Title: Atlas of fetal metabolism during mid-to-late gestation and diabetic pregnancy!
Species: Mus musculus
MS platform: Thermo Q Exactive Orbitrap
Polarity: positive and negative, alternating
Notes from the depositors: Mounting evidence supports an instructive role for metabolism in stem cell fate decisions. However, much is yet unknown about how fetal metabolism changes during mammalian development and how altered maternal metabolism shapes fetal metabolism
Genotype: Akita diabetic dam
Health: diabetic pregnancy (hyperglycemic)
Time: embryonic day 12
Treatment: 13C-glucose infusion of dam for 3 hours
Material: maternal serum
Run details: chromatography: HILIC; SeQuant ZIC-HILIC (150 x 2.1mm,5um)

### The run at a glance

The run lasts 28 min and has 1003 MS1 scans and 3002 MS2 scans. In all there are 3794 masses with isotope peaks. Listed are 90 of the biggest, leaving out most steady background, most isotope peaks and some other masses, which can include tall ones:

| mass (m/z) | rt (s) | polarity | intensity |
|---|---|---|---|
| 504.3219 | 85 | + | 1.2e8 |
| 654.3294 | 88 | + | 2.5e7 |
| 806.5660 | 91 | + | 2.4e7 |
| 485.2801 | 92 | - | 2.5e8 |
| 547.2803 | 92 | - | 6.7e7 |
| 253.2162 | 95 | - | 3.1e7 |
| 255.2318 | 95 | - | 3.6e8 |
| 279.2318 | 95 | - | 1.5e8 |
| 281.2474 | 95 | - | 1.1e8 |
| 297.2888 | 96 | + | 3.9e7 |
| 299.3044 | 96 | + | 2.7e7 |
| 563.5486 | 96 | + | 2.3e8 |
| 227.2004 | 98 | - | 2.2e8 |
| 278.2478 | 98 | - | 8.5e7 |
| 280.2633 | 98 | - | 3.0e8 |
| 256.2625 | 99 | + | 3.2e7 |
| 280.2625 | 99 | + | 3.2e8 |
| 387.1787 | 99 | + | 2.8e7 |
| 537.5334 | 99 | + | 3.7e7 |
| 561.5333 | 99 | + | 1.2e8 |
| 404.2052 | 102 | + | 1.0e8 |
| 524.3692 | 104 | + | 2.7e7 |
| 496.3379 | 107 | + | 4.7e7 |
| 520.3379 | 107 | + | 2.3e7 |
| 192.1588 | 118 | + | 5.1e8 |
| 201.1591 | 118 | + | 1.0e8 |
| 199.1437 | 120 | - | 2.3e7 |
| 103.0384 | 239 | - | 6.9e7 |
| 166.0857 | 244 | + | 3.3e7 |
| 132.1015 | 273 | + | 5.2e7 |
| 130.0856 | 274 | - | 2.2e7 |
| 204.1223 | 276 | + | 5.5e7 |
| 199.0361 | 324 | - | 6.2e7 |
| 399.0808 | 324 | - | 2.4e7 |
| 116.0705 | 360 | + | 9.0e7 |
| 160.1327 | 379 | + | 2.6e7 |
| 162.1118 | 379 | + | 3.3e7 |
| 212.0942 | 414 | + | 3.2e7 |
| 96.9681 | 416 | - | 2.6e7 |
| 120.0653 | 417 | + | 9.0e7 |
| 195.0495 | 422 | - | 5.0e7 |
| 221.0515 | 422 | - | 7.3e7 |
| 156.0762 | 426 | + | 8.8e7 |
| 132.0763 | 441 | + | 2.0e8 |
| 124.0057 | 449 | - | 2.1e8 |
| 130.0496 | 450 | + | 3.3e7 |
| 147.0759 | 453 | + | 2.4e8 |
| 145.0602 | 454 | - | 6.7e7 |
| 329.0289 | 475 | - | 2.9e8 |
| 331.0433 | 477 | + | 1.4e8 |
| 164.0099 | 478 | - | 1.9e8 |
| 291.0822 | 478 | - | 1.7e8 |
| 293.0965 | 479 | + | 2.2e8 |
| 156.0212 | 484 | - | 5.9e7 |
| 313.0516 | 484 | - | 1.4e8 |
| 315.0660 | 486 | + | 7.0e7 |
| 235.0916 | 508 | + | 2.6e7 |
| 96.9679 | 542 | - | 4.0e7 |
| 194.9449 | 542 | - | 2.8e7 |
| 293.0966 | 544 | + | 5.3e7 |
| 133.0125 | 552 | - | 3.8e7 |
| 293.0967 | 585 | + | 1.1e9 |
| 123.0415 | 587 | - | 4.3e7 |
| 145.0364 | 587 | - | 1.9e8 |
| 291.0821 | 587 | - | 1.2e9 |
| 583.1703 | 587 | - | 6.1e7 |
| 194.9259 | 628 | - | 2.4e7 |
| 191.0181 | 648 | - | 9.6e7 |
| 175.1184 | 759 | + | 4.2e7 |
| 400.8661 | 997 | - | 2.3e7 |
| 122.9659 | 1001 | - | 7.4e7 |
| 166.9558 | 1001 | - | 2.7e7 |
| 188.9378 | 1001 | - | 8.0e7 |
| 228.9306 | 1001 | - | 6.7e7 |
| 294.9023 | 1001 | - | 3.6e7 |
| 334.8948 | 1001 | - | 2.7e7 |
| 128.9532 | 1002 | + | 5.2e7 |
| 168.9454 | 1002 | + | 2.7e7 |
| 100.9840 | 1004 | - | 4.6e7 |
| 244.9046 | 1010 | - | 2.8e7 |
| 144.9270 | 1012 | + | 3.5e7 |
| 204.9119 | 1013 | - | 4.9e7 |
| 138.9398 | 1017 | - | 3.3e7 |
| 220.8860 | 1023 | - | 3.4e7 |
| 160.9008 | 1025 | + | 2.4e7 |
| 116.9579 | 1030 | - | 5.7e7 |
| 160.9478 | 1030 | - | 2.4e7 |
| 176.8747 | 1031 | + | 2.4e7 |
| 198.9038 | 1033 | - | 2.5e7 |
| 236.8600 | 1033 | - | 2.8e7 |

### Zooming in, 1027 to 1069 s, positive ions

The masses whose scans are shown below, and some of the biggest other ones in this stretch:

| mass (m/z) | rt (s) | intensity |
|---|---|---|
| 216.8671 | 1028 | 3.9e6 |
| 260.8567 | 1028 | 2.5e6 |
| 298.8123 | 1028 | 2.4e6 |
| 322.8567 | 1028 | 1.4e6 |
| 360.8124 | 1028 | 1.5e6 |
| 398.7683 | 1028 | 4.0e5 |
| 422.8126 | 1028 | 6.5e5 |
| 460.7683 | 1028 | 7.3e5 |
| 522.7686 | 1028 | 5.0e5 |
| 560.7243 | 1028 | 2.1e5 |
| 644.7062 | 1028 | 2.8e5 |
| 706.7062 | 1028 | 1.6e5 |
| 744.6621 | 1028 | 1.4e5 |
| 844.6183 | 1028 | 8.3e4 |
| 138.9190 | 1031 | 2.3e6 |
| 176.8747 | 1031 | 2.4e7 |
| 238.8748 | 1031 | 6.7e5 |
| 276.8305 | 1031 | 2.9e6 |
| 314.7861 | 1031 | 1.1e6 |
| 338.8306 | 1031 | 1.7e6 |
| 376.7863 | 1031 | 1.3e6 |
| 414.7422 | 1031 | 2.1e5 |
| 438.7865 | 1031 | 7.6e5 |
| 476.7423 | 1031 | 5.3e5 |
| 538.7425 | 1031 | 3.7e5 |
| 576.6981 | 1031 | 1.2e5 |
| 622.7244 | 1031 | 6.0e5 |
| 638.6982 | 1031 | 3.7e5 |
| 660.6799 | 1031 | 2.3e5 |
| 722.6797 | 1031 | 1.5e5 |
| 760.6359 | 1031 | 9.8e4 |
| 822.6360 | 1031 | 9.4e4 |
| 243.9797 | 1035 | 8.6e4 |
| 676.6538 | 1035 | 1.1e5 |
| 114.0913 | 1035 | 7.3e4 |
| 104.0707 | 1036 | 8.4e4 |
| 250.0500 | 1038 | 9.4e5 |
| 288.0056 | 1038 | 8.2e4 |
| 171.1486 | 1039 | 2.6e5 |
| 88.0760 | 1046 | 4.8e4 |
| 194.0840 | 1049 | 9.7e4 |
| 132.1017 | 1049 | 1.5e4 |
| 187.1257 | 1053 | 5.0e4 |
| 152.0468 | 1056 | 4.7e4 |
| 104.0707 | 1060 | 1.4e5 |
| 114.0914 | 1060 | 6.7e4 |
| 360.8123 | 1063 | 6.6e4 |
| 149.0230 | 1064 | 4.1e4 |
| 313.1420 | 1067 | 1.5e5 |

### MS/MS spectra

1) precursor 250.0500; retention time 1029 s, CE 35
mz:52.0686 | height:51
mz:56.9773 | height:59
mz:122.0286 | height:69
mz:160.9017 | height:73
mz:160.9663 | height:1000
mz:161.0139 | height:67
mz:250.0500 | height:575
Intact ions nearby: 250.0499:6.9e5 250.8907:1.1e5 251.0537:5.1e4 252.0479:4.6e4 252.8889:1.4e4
Likely inorganic or metal-containing ion.

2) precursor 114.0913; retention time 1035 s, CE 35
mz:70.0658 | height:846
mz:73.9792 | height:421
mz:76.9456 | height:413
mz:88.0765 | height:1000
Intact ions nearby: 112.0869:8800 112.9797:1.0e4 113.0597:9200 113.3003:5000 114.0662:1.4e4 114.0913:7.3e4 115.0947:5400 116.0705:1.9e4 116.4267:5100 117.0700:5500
C6H12NO+; most likely C6H11NO as [M+H]+. No structure assigned.
Peaks: 70.0658 C4H8N+ loss of C2H4O; 88.0765 C4H10NO+ loss of C2H2
Chance of each structure for C6H11NO [M+H]+: 2,4,5-trimethyl-2,5-dihydro-1,3-oxazole, CC1=NC(C)OC1C (26%); not listed (74%)

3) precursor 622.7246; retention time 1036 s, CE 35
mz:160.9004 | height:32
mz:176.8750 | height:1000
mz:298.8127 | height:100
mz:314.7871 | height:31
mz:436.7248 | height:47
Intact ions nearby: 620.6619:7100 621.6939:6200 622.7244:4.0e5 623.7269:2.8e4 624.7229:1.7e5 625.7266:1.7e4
Likely inorganic or metal-containing ion.

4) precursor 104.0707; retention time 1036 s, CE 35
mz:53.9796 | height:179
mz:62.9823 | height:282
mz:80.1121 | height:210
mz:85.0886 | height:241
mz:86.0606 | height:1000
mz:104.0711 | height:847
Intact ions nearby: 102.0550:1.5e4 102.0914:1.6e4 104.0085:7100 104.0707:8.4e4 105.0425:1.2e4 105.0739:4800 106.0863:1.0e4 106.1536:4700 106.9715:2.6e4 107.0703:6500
The ion is C4H10NO2+. A better scan would help confirm this.
Peaks: 86.0606 C4H8NO+ loss of H2O; 104.0711 C4H10NO2+ precursor

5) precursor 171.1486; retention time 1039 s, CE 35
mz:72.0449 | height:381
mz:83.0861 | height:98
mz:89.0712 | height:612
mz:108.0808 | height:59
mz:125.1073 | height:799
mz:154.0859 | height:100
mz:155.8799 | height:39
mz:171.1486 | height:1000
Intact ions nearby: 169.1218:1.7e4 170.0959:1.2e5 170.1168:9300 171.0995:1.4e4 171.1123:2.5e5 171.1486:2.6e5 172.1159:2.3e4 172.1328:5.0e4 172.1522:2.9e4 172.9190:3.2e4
C9H19N2O+; most likely C9H18N2O as [M+H]+. No structure assigned. The spectrum may be mixed.
Peaks: 72.0449 C3H6NO+ loss of C6H13N; 83.0861 C6H11+ loss of C3H8N2O; 89.0712 C3H9N2O+ loss of C6H10; 108.0808 C7H10N+; 125.1073 C7H13N2+ loss of C2H6O; 171.1486 C9H19N2O+ precursor

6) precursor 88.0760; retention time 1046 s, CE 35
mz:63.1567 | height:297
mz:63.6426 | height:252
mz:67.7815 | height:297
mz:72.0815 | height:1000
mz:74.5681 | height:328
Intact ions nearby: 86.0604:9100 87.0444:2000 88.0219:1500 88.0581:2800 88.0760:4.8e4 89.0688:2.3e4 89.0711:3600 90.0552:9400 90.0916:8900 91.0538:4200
The ion is C4H10NO+. A better scan would help confirm this.

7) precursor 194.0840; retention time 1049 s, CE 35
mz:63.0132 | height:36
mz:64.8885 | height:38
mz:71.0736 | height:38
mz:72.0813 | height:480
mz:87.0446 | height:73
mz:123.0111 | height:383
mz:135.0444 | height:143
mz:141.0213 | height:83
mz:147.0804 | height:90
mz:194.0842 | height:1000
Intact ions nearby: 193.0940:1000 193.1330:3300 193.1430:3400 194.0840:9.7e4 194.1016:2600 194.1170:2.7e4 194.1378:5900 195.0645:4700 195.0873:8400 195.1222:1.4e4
Tentative composition C7H16NO3S+.
Peaks: 72.0813 C4H10N+; 87.0446 C4H7O2+; 123.0111 C3H7O3S+ loss of C4H9N; 194.0842 C7H16NO3S+ precursor

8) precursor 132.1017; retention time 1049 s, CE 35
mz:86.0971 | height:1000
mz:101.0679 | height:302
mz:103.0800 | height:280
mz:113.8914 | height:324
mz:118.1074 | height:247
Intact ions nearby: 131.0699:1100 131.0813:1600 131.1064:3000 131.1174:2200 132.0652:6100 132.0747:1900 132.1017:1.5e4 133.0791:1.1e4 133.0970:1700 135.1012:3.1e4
C6H14NO2+; most likely C6H13NO2 as [M+H]+. No structure assigned. Some main peaks are unassigned, so the spectrum may be mixed.

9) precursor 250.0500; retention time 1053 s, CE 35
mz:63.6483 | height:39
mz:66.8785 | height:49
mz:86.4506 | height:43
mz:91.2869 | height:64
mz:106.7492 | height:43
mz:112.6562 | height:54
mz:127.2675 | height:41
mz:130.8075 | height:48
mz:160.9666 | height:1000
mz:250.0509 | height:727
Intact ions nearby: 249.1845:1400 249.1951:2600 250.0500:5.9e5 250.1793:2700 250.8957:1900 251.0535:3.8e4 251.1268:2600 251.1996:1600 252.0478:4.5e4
The ion is C7H17KNO4S+. Another ion of the same compound would help confirm this.
Peaks: 160.9666 C3H6KO3S+ loss of C4H11NO; 250.0509 C7H17KNO4S+ precursor

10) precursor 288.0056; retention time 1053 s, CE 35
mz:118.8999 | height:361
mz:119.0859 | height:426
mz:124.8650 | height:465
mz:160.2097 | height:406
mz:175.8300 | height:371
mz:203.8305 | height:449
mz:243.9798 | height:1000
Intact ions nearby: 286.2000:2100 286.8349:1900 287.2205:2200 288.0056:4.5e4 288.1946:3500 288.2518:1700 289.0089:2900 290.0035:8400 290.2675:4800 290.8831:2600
Likely inorganic or metal-containing ion.

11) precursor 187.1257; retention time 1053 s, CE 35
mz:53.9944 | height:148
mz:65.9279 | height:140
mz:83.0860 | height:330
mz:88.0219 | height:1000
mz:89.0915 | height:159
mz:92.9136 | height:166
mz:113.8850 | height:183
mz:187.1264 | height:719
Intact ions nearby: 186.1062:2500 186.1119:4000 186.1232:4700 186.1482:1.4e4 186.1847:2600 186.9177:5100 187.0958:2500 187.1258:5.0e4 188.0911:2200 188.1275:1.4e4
Small ions: 83.0860 C6H11+.

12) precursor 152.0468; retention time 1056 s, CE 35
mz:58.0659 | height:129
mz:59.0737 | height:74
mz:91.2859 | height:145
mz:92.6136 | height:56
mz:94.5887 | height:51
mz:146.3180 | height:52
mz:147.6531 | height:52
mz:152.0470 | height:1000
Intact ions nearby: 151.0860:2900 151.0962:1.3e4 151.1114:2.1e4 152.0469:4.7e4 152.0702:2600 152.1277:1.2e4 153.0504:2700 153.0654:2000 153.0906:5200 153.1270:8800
The ion is C6H11KNO+. Another ion of the same compound would help confirm this.

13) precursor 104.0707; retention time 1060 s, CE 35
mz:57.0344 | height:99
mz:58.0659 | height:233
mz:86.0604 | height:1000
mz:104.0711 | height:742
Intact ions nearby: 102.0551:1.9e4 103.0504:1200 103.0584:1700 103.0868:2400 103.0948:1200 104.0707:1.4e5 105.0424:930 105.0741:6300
[M+H]+ of C4H9NO2; best candidate, uncertain: 3-aminoisobutanoic acid, CC(CN)C(=O)O.
Peaks: 57.0344 C3H5O+ loss of CH5NO; 58.0659 C3H8N+ loss of CH2O2; 86.0604 C4H8NO+ loss of H2O; 104.0711 C4H10NO2+ precursor
Chance of each structure for C4H9NO2 [M+H]+: 3-aminoisobutanoic acid, CC(CN)C(=O)O (62%); not listed (38%)

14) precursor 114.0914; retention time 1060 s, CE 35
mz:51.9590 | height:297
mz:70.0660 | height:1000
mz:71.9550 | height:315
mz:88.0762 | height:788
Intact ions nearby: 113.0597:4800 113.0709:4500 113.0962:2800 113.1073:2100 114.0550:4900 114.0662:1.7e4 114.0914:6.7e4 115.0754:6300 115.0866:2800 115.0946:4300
Tentative composition C6H12NO+.
Peaks: 70.0660 C4H8N+ loss of C2H4O; 88.0762 C4H10NO+ loss of C2H2
Chance of each structure for C6H11NO [M+H]+: 2,4,5-trimethyl-2,5-dihydro-1,3-oxazole, CC1=NC(C)OC1C (26%); not listed (74%)

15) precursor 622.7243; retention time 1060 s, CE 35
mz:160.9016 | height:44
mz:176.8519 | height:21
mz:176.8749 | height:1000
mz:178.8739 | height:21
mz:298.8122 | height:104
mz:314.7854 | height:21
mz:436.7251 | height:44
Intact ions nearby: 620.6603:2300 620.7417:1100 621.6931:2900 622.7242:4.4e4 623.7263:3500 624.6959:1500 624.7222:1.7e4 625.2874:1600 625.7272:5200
Likely inorganic or metal-containing ion.

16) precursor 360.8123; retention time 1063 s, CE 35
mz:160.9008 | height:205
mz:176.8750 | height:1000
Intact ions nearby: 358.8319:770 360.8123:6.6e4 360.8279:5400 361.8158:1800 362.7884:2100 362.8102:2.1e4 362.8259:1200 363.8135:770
Likely inorganic or metal-containing ion. A better scan would help confirm this.

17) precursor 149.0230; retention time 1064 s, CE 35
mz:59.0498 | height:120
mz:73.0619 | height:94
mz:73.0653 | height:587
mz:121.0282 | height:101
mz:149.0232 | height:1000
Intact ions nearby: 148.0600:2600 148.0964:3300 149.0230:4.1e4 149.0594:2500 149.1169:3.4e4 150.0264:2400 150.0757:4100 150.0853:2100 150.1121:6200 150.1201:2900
Tentative composition C8H5O3+. A better scan would help confirm this. The spectrum may be mixed.

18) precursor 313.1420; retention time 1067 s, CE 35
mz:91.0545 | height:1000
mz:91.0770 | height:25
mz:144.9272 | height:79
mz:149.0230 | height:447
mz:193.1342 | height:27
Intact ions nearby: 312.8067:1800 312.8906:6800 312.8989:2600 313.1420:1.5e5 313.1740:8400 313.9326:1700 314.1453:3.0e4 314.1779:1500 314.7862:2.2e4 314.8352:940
[M+H]+ of C19H20O4; probably Benzyl butyl phthalate, CCCCOC(=O)c1ccccc1C(=O)OCc1ccccc1 or a near isomer. Likely class: Benzene and substituted derivatives.
Peaks: 91.0545 C7H7+; 149.0230 C8H5O3+

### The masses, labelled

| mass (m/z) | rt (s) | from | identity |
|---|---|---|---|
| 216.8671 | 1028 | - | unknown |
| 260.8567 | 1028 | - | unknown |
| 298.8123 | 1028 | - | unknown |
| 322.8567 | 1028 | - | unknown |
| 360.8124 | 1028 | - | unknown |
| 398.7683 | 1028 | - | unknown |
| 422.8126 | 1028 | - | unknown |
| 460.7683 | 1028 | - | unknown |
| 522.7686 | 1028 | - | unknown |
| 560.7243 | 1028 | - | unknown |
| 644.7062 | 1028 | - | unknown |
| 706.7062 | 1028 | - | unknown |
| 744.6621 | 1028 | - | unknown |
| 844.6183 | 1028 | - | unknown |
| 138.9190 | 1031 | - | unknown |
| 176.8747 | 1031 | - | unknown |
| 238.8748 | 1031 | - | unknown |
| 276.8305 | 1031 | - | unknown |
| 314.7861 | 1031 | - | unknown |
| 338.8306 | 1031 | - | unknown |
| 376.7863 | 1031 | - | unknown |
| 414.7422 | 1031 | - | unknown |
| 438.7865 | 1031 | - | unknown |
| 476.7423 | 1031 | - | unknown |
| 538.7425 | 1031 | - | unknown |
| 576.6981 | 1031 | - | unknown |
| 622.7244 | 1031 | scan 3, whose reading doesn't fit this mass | unknown |
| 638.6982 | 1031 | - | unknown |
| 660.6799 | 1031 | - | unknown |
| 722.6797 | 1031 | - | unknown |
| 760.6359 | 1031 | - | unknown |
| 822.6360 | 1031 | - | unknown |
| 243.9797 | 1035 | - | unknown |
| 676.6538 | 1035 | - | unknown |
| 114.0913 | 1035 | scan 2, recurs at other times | probably C6H11NO [M+H]+ (perhaps background, or a peak's tail) |
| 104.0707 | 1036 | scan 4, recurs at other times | probably C4H10NO2+ (perhaps background, or a peak's tail) |
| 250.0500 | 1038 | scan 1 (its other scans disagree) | probably an inorganic or metal-containing ion |
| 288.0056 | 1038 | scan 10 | probably an inorganic or metal-containing ion |
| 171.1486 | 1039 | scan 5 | probably C9H18N2O [M+H]+ (the spectrum may be mixed) |
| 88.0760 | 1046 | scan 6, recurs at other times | probably C4H10NO+ (perhaps background, or a peak's tail) |
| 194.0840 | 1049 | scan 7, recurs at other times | tentatively C7H16NO3S+ (perhaps background, or a peak's tail) |
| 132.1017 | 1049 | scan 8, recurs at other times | probably C6H13NO2 [M+H]+ (the spectrum may be mixed) (perhaps background, or a peak's tail) |
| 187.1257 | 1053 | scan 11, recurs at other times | unknown (perhaps background, or a peak's tail) |
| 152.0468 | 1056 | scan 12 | probably C6H11KNO+ |
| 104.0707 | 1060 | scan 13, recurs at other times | tentatively 3-aminoisobutanoic acid, C4H9NO2 [M+H]+ (perhaps background, or a peak's tail) |
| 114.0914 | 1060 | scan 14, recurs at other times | tentatively C6H12NO+ (perhaps background, or a peak's tail) |
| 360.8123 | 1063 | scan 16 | probably an inorganic or metal-containing ion |
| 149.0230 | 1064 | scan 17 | tentatively C8H5O3+ (the spectrum may be mixed) |
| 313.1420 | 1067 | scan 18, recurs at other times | likely Benzyl butyl phthalate or an isomer, C19H20O4 [M+H]+, usually a lab contaminant (perhaps background, or a peak's tail) |